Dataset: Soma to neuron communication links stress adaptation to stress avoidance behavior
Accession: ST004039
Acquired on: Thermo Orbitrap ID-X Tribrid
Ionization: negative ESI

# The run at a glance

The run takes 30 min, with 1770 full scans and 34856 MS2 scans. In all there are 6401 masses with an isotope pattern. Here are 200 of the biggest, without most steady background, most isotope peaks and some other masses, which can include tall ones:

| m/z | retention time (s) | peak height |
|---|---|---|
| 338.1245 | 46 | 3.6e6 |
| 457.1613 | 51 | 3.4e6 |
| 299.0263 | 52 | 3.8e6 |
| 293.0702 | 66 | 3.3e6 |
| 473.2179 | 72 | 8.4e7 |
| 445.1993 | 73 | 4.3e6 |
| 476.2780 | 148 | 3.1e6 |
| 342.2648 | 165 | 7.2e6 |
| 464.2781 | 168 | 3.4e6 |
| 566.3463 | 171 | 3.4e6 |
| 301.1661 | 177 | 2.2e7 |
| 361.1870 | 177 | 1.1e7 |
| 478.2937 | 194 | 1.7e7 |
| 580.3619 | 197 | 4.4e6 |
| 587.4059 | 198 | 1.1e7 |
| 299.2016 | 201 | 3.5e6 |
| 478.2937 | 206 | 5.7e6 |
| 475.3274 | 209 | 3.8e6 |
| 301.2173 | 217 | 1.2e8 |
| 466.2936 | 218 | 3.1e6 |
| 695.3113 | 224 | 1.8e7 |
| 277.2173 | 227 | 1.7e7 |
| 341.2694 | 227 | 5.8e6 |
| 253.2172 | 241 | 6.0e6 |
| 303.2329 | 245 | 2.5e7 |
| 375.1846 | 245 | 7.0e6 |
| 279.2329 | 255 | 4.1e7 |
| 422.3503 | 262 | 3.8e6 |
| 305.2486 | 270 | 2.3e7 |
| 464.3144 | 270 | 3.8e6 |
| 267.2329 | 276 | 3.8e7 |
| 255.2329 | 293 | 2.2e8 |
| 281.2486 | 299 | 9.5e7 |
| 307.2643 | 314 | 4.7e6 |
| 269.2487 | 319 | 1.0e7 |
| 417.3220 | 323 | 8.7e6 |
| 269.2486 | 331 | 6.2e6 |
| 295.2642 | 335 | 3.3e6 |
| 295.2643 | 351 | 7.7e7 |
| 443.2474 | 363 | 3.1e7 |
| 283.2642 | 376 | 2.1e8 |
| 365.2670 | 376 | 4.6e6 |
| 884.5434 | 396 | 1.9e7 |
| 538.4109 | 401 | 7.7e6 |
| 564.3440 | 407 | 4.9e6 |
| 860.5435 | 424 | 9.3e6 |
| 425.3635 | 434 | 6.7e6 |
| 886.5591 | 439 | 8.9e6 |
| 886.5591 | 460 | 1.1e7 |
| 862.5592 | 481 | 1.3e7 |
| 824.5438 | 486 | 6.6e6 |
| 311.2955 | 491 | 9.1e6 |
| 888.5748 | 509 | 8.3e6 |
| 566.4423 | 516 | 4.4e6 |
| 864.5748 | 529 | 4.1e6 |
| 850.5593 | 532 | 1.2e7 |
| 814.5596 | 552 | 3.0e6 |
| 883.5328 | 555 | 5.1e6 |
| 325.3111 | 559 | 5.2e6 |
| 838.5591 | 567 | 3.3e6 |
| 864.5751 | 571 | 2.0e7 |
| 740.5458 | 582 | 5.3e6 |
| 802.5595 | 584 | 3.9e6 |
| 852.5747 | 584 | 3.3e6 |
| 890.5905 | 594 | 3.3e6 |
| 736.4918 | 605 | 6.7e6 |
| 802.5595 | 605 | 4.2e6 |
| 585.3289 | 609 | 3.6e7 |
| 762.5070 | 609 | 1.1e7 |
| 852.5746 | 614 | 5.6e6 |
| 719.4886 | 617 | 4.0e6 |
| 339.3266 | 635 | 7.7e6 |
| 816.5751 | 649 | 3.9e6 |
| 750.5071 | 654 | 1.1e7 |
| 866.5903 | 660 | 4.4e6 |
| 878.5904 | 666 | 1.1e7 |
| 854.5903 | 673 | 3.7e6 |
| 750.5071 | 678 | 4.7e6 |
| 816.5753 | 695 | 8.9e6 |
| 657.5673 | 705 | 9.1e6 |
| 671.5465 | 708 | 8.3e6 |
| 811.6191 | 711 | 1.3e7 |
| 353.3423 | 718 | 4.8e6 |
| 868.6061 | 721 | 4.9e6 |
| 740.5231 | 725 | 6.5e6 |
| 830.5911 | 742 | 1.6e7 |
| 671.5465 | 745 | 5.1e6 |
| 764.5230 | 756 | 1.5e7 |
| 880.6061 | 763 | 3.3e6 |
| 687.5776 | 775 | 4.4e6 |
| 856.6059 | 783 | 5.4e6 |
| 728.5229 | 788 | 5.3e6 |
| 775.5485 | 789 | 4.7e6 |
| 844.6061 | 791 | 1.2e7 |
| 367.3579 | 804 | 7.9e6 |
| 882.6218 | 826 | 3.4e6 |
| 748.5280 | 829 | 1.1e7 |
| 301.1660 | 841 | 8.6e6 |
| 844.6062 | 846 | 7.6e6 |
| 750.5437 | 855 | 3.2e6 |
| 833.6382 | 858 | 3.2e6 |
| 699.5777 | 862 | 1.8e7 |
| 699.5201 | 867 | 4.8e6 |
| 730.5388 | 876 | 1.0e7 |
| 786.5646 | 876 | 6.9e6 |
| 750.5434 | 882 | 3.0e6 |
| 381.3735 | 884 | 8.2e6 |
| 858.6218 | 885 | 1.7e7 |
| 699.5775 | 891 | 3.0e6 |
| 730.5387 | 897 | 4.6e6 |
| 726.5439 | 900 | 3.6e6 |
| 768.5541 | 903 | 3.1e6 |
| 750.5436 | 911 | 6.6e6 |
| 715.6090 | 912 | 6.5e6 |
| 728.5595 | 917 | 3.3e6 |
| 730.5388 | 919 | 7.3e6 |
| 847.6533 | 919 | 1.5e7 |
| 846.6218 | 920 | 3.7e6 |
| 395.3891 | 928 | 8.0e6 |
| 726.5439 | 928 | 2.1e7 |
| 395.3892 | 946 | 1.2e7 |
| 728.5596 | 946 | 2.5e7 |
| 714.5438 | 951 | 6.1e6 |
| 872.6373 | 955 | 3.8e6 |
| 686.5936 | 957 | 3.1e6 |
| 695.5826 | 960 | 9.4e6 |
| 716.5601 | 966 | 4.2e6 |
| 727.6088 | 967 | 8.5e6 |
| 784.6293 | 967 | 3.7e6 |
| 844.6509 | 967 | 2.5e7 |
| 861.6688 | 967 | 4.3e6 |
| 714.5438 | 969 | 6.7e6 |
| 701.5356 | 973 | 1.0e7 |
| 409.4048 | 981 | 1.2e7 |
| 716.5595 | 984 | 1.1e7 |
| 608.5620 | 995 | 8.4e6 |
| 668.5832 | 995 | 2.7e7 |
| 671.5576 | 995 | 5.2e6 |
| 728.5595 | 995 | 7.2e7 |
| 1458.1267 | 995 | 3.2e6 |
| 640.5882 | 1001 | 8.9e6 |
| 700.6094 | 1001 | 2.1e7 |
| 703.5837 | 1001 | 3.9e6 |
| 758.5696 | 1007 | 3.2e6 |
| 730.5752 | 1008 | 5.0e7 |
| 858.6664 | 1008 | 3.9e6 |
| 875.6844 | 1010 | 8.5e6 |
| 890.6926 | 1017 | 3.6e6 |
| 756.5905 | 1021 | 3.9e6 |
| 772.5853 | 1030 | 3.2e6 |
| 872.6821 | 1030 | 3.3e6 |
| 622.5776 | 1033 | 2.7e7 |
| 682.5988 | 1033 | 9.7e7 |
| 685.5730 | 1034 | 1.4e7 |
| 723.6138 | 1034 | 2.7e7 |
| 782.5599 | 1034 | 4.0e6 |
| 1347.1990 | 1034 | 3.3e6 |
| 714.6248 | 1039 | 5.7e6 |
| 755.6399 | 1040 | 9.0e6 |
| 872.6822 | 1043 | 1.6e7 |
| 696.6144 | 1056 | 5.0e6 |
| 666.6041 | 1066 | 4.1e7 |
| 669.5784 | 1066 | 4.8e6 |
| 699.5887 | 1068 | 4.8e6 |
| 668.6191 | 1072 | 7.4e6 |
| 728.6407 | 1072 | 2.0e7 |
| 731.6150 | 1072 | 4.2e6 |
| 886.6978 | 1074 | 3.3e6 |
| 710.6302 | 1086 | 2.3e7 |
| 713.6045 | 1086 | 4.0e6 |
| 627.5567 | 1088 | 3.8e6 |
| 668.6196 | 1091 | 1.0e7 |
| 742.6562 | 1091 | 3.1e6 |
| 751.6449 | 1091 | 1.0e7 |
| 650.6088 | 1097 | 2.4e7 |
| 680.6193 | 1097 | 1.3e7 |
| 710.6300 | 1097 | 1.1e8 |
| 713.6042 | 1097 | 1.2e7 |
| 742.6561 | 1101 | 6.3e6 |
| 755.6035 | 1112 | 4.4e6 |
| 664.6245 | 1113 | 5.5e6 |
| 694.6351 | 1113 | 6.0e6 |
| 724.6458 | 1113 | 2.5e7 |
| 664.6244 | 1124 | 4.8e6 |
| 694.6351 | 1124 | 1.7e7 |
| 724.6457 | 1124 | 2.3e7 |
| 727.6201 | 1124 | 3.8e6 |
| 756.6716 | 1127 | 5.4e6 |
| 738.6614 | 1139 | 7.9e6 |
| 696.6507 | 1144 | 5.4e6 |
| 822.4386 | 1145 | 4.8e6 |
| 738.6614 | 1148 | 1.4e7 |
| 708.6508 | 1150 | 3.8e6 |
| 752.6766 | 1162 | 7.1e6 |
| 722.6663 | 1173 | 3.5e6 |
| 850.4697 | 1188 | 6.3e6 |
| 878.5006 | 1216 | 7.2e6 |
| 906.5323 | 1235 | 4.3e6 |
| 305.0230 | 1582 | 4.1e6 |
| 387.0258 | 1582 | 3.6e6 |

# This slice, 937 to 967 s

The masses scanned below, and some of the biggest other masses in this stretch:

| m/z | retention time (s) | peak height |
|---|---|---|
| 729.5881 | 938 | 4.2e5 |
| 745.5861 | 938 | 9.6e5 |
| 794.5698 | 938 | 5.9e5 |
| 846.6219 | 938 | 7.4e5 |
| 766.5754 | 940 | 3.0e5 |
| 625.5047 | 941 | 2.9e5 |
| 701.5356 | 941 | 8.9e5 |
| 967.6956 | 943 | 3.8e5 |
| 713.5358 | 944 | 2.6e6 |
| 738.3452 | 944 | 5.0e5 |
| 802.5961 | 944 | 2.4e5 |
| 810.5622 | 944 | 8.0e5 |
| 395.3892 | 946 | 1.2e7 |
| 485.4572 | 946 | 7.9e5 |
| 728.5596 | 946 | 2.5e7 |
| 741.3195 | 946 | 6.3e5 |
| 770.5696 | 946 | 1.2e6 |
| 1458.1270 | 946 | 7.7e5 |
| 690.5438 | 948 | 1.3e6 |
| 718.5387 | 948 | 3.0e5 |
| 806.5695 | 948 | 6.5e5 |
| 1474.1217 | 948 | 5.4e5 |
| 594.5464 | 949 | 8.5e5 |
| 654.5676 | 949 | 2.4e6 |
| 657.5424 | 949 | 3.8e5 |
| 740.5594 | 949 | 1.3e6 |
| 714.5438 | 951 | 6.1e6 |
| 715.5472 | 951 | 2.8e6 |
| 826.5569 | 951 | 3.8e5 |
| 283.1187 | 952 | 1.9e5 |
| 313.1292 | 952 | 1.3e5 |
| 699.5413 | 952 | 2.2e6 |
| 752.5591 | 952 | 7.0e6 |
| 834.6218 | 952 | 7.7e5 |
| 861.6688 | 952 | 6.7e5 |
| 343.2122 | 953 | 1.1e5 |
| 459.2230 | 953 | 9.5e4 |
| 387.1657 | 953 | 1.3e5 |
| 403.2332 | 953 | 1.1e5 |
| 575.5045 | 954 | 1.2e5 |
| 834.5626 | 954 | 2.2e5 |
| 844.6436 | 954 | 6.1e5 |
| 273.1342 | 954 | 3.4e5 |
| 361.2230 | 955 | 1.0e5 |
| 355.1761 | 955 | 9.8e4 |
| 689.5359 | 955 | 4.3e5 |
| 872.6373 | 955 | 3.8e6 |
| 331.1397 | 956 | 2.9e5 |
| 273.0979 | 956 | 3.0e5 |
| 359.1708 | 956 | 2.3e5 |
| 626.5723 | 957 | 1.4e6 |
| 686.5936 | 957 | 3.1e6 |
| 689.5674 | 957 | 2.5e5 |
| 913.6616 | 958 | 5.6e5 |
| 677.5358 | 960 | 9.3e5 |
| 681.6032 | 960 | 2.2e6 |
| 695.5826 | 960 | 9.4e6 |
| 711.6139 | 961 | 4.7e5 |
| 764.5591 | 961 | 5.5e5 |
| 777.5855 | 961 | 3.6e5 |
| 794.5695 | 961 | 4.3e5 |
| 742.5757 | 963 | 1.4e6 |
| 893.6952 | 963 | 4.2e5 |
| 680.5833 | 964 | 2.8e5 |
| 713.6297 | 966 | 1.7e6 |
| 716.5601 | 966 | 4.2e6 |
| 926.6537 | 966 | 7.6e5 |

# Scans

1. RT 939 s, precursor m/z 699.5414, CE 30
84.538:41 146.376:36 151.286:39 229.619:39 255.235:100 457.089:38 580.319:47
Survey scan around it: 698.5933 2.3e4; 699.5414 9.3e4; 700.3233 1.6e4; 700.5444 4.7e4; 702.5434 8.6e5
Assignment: Ion formula probably C40H75O9-. A better scan would help confirm this. Some main peaks are unassigned, so the spectrum may be mixed.

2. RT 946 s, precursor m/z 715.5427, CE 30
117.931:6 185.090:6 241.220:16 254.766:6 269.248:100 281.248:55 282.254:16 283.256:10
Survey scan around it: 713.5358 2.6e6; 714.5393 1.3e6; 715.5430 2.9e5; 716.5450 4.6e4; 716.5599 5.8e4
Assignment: Ion formula probably C44H73O7-. The selected precursor is its M+2 isotope peak. Confidence 0.61.

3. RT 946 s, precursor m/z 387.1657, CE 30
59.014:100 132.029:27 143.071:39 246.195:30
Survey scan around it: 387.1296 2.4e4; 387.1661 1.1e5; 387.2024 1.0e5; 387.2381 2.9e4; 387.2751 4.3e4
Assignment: Ion formula probably C18H27O9-. Confidence 0.72. The spectrum may be mixed.
Peaks:
59.014: C2H3O2-
143.071: C7H11O3-

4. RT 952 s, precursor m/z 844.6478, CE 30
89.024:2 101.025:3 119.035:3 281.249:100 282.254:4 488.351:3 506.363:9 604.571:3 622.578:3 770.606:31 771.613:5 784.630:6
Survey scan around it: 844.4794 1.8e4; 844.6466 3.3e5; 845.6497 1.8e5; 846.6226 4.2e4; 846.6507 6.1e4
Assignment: Ion C47H90NO11-, likely [M+CH3COO]- of C45H87NO9; structure open. A better scan would help confirm this. Confidence 0.73.
Peaks:
281.249: C18H33O2-
784.630: C45H86NO9-

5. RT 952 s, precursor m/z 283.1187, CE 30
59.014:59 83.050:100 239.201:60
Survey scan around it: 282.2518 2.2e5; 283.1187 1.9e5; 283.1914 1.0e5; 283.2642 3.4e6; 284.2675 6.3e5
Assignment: Ion formula probably C14H19O6-. Confidence 0.85. The spectrum may be mixed.
Peaks:
59.014: C2H3O2-
83.050: C5H7O-

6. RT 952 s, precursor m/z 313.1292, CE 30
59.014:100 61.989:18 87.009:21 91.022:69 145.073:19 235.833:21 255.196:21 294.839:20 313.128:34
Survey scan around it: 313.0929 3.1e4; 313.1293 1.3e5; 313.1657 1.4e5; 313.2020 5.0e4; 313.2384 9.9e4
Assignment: The ion is C15H21O7-. Another ion of the same compound would help confirm this. The spectrum may be mixed.

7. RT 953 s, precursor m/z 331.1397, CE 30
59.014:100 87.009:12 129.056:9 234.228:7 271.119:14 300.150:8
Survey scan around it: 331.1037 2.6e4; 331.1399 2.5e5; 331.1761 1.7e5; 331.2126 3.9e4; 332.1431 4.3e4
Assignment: The ion is C15H23O8-. Confidence 0.99.
Peaks:
59.014: C2H3O2-
87.009: C3H3O3-
129.056: C6H9O3-
271.119: C13H19O6-

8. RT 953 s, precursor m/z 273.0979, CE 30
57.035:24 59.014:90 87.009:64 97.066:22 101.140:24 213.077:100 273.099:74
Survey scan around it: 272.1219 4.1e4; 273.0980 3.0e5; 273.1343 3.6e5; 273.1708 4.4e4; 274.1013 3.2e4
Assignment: The ion is C12H17O7-. Confidence 0.99.
Peaks:
57.035: C3H5O-
59.014: C2H3O2-
87.009: C3H3O3-
97.066: C6H9O-
213.077: C10H13O5-
273.099: precursor

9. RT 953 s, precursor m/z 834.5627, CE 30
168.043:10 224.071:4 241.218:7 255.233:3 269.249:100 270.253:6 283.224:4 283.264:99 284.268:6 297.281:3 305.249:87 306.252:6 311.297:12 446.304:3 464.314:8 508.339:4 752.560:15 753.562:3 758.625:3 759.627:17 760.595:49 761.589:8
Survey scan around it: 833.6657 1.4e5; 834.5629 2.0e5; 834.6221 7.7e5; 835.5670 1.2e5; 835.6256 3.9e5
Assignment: Ion formula probably C45H82NNaO9P-. The spectrum may be mixed.
Peaks:
224.071: C14H10NO2-
269.249: C17H33O2-
283.264: C18H35O2-
305.249: C20H33O2-
311.297: C20H39O2-
752.560: C43H79NO7P-

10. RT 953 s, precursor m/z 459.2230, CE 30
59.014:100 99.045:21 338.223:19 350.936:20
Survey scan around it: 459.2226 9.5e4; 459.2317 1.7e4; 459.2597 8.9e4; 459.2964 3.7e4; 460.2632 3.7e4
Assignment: Ion formula probably C22H35O10-. A better scan would help confirm this. Confidence 0.84. The spectrum may be mixed.
Peaks:
59.014: C2H3O2-
99.045: C5H7O2-

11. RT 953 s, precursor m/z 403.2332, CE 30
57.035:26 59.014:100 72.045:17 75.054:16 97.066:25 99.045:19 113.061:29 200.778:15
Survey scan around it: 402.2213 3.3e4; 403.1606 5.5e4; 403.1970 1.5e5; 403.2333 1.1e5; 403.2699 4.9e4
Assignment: The ion is C20H35O8-. Confidence 0.98.
Peaks:
57.035: C3H5O-
59.014: C2H3O2-
97.066: C6H9O-
99.045: C5H7O2-
113.061: C6H9O2-

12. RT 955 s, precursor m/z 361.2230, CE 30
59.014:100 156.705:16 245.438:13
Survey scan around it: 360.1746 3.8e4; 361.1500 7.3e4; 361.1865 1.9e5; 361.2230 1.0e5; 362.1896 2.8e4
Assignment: The ion is C18H33O7-. A better scan would help confirm this. Confidence 0.97. The spectrum may be mixed.
Peaks:
59.014: C2H3O2-

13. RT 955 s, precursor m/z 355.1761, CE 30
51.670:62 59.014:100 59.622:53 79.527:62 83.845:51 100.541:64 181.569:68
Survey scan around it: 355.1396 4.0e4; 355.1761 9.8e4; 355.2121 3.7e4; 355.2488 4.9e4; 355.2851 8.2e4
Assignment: Ion formula probably C18H27O7-. A better scan would help confirm this. Some main peaks are unassigned, so the spectrum may be mixed. The spectrum may be mixed.

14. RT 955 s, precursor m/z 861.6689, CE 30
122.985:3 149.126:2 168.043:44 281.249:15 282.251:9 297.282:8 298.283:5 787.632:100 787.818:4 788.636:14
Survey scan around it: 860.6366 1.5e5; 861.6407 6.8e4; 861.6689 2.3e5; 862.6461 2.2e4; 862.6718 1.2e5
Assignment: [M+CH3COO]- of SM 40:1;O3, C45H91N2O7P. Confidence 0.95.
Peaks:
168.043: C4H11NO4P-
281.249: C18H33O2-
787.632: C44H88N2O7P-

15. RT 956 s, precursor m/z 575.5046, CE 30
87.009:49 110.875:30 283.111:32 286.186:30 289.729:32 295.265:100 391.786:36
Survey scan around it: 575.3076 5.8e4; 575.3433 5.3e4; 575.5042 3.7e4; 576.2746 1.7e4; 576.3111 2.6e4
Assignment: Ion formula probably C37H67O4-. The spectrum may be mixed.

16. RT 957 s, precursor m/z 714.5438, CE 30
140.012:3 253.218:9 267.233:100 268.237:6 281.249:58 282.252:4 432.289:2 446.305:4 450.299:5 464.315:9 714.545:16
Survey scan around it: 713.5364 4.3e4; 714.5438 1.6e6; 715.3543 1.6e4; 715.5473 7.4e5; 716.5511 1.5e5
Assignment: Ion C40H77NO7P-, likely [M-H]- of C40H78NO7P; structure open. Confidence 0.99. Likely class: Glycerophospholipids.
Peaks:
253.218: C16H29O2-
267.233: C17H31O2-
281.249: C18H33O2-
446.305: C23H45NO5P-
450.299: C22H45NO6P-
464.315: C23H47NO6P-
714.545: precursor

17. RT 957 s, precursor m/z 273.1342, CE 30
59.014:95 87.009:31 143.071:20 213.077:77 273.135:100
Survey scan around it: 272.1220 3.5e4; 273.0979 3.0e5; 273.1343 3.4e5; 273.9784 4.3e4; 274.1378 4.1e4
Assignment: The ion is C13H21O6-. Confidence 0.99.
Peaks:
59.014: C2H3O2-
87.009: C3H3O3-
143.071: C7H11O3-
213.077: C10H13O5-
273.135: precursor

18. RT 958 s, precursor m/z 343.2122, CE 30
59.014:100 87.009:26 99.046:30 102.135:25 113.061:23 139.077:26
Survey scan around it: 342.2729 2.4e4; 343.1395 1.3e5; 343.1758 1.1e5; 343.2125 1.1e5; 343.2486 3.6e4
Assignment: The ion is C18H31O6-. Confidence 1.00.
Peaks:
59.014: C2H3O2-
87.009: C3H3O3-
99.046: C5H7O2-
113.061: C6H9O2-
139.077: C8H11O2-

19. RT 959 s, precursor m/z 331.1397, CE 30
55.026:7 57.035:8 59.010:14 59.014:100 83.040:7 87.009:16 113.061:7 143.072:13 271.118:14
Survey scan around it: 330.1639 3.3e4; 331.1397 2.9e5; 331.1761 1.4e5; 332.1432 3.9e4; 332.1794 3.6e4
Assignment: Ion formula probably C15H23O8-. Confidence 0.84.
Peaks:
57.035: C3H5O-
59.014: C2H3O2-
87.009: C3H3O3-
113.061: C6H9O2-
143.072: C7H11O3-
271.118: C13H19O6-

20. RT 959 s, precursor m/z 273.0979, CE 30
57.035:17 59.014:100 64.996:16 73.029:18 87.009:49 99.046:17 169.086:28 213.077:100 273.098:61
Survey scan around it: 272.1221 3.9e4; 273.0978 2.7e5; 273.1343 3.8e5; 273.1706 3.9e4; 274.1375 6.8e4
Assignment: The ion is C12H17O7-. Confidence 0.99.
Peaks:
57.035: C3H5O-
59.014: C2H3O2-
73.029: C3H5O2-
87.009: C3H3O3-
99.046: C5H7O2-
213.077: C10H13O5-
273.098: precursor

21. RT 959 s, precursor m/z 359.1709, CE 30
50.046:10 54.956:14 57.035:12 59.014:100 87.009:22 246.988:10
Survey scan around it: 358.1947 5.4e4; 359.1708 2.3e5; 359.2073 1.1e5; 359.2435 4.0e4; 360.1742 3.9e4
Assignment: The ion is C17H27O8-. Confidence 0.99.
Peaks:
57.035: C3H5O-
59.014: C2H3O2-
87.009: C3H3O3-

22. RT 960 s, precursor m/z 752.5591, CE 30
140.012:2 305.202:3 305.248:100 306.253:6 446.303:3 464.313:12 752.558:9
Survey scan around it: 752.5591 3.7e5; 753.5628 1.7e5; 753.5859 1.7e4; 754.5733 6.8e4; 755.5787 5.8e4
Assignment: Ion C43H79NO7P-, likely [M-H]- of C43H80NO7P; structure open. Confidence 0.99. Likely class: Glycerophospholipids.
Peaks:
305.248: C20H33O2-
752.558: precursor

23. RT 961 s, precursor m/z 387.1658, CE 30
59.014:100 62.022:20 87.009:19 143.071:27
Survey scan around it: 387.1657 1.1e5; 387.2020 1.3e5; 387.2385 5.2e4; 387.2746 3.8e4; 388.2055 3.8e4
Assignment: The ion is C18H27O9-. Confidence 0.90.
Peaks:
59.014: C2H3O2-
87.009: C3H3O3-
143.071: C7H11O3-

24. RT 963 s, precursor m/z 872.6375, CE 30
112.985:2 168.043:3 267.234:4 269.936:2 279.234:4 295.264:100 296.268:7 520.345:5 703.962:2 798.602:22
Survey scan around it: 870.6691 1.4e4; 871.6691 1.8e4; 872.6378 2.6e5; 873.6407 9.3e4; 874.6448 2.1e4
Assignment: Lipid: PC 19:1_19:1 (C46H88NO8P, [M+CH3COO]-).
Peaks:
295.264: C19H35O2-
798.602: C45H85NO8P-

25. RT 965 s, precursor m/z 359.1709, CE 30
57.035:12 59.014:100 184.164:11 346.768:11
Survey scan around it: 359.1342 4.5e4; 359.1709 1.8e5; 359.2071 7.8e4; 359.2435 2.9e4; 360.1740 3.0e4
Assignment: The ion is C17H27O8-. Confidence 0.92.
Peaks:
57.035: C3H5O-
59.014: C2H3O2-

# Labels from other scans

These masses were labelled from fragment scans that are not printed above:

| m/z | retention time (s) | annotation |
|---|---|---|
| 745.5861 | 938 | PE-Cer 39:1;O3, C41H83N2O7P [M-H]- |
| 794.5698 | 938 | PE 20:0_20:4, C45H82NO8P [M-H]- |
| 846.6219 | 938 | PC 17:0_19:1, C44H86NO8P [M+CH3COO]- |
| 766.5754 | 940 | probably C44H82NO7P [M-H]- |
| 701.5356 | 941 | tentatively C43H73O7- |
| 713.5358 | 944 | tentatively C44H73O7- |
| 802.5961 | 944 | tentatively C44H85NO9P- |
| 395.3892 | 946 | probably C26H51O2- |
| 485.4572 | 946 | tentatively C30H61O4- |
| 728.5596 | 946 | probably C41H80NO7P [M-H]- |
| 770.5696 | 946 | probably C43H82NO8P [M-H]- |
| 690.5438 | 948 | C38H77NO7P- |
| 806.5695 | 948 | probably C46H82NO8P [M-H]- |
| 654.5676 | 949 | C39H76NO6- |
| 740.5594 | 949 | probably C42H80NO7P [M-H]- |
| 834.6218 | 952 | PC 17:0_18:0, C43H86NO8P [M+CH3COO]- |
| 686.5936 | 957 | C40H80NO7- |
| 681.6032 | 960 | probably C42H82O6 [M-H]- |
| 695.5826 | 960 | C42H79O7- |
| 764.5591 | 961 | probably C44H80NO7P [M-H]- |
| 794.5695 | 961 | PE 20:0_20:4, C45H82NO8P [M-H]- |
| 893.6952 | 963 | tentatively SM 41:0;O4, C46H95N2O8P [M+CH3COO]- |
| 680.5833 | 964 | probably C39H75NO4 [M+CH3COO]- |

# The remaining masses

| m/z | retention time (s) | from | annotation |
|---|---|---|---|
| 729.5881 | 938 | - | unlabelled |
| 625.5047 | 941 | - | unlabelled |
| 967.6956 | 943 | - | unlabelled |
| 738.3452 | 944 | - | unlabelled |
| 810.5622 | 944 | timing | probably [M-H+CH3COONa]- of the molecule that gives 728.5596 (C41H80NO7P) |
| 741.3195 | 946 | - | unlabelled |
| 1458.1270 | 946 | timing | probably [2M-H]- of the molecule that gives 728.5596 (C41H80NO7P) |
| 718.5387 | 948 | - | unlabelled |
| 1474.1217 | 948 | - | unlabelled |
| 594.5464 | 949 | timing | probably [M-H]- of the molecule that gives 654.5676 (C37H73NO4) |
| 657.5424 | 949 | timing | probably [M+NO3]- of the molecule that gives 654.5676 (C37H73NO4) |
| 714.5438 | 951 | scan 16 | probably C40H78NO7P [M-H]- |
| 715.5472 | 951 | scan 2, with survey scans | probably an isotope peak of 714.5438 |
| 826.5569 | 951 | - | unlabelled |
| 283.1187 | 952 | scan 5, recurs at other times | tentatively C14H19O6- (the spectrum may be mixed) (perhaps background, or a peak's tail) |
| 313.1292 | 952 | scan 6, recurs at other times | probably C15H21O7- (the spectrum may be mixed) (perhaps background, or a peak's tail) |
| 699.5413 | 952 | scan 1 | tentatively C40H75O9- (the spectrum may be mixed) |
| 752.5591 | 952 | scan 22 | probably C43H80NO7P [M-H]- |
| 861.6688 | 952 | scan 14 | SM 40:1;O3, C45H91N2O7P [M+CH3COO]- |
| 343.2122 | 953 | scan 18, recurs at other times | C18H31O6- (perhaps background, or a peak's tail) |
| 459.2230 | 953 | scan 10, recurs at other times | tentatively C22H35O10- (the spectrum may be mixed) (perhaps background, or a peak's tail) |
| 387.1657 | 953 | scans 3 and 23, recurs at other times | tentatively C18H27O9- (the spectrum may be mixed) (perhaps background, or a peak's tail) |
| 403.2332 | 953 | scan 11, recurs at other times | C20H35O8- (perhaps background, or a peak's tail) |
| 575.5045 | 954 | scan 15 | tentatively C37H67O4- (the spectrum may be mixed) |
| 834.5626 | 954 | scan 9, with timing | probably [M-H+CH3COONa]- of the molecule that gives 752.5591 (C43H80NO7P) |
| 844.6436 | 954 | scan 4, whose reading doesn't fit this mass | unlabelled |
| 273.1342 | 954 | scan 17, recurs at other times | C13H21O6- (perhaps background, or a peak's tail) |
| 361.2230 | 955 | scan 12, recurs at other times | probably C18H33O7- (the spectrum may be mixed) (perhaps background, or a peak's tail) |
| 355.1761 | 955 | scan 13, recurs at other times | tentatively C18H27O7- (the spectrum may be mixed) (perhaps background, or a peak's tail) |
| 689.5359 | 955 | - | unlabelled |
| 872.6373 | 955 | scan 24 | PC 19:1_19:1, C46H88NO8P [M+CH3COO]- |
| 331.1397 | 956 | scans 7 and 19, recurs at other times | C15H23O8- (perhaps background, or a peak's tail) |
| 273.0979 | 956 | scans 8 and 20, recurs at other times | C12H17O7- (perhaps background, or a peak's tail) |
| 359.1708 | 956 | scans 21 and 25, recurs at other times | C17H27O8- (perhaps background, or a peak's tail) |
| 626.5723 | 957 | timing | probably [M-H]- of the molecule that gives 686.5936 (C38H77NO5) |
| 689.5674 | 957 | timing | probably [M+NO3]- of the molecule that gives 686.5936 (C38H77NO5) |
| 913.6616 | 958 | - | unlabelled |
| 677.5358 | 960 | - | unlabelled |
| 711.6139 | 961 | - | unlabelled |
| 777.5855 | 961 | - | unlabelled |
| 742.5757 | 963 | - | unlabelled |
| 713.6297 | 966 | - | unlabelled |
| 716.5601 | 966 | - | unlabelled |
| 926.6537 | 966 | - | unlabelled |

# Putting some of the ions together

- At 946 s, 3 masses probably come from one molecule, C41H80NO7P: 728.5596 [M-H]-, 810.5622 [M-H+CH3COONa]- and 1458.1270 [2M-H]-.
- At 949 s, 3 masses probably come from one molecule, C37H73NO4: 654.5676 [M+CH3COO]-, 594.5464 [M-H]- and 657.5424 [M+NO3]-.
- At 952 s, 2 masses probably come from one molecule, C43H80NO7P: 752.5591 [M-H]- and 834.5626 [M-H+CH3COONa]-.
- At 957 s, 3 masses probably come from one molecule, C38H77NO5: 686.5936 [M+CH3COO]-, 626.5723 [M-H]- and 689.5674 [M+NO3]-.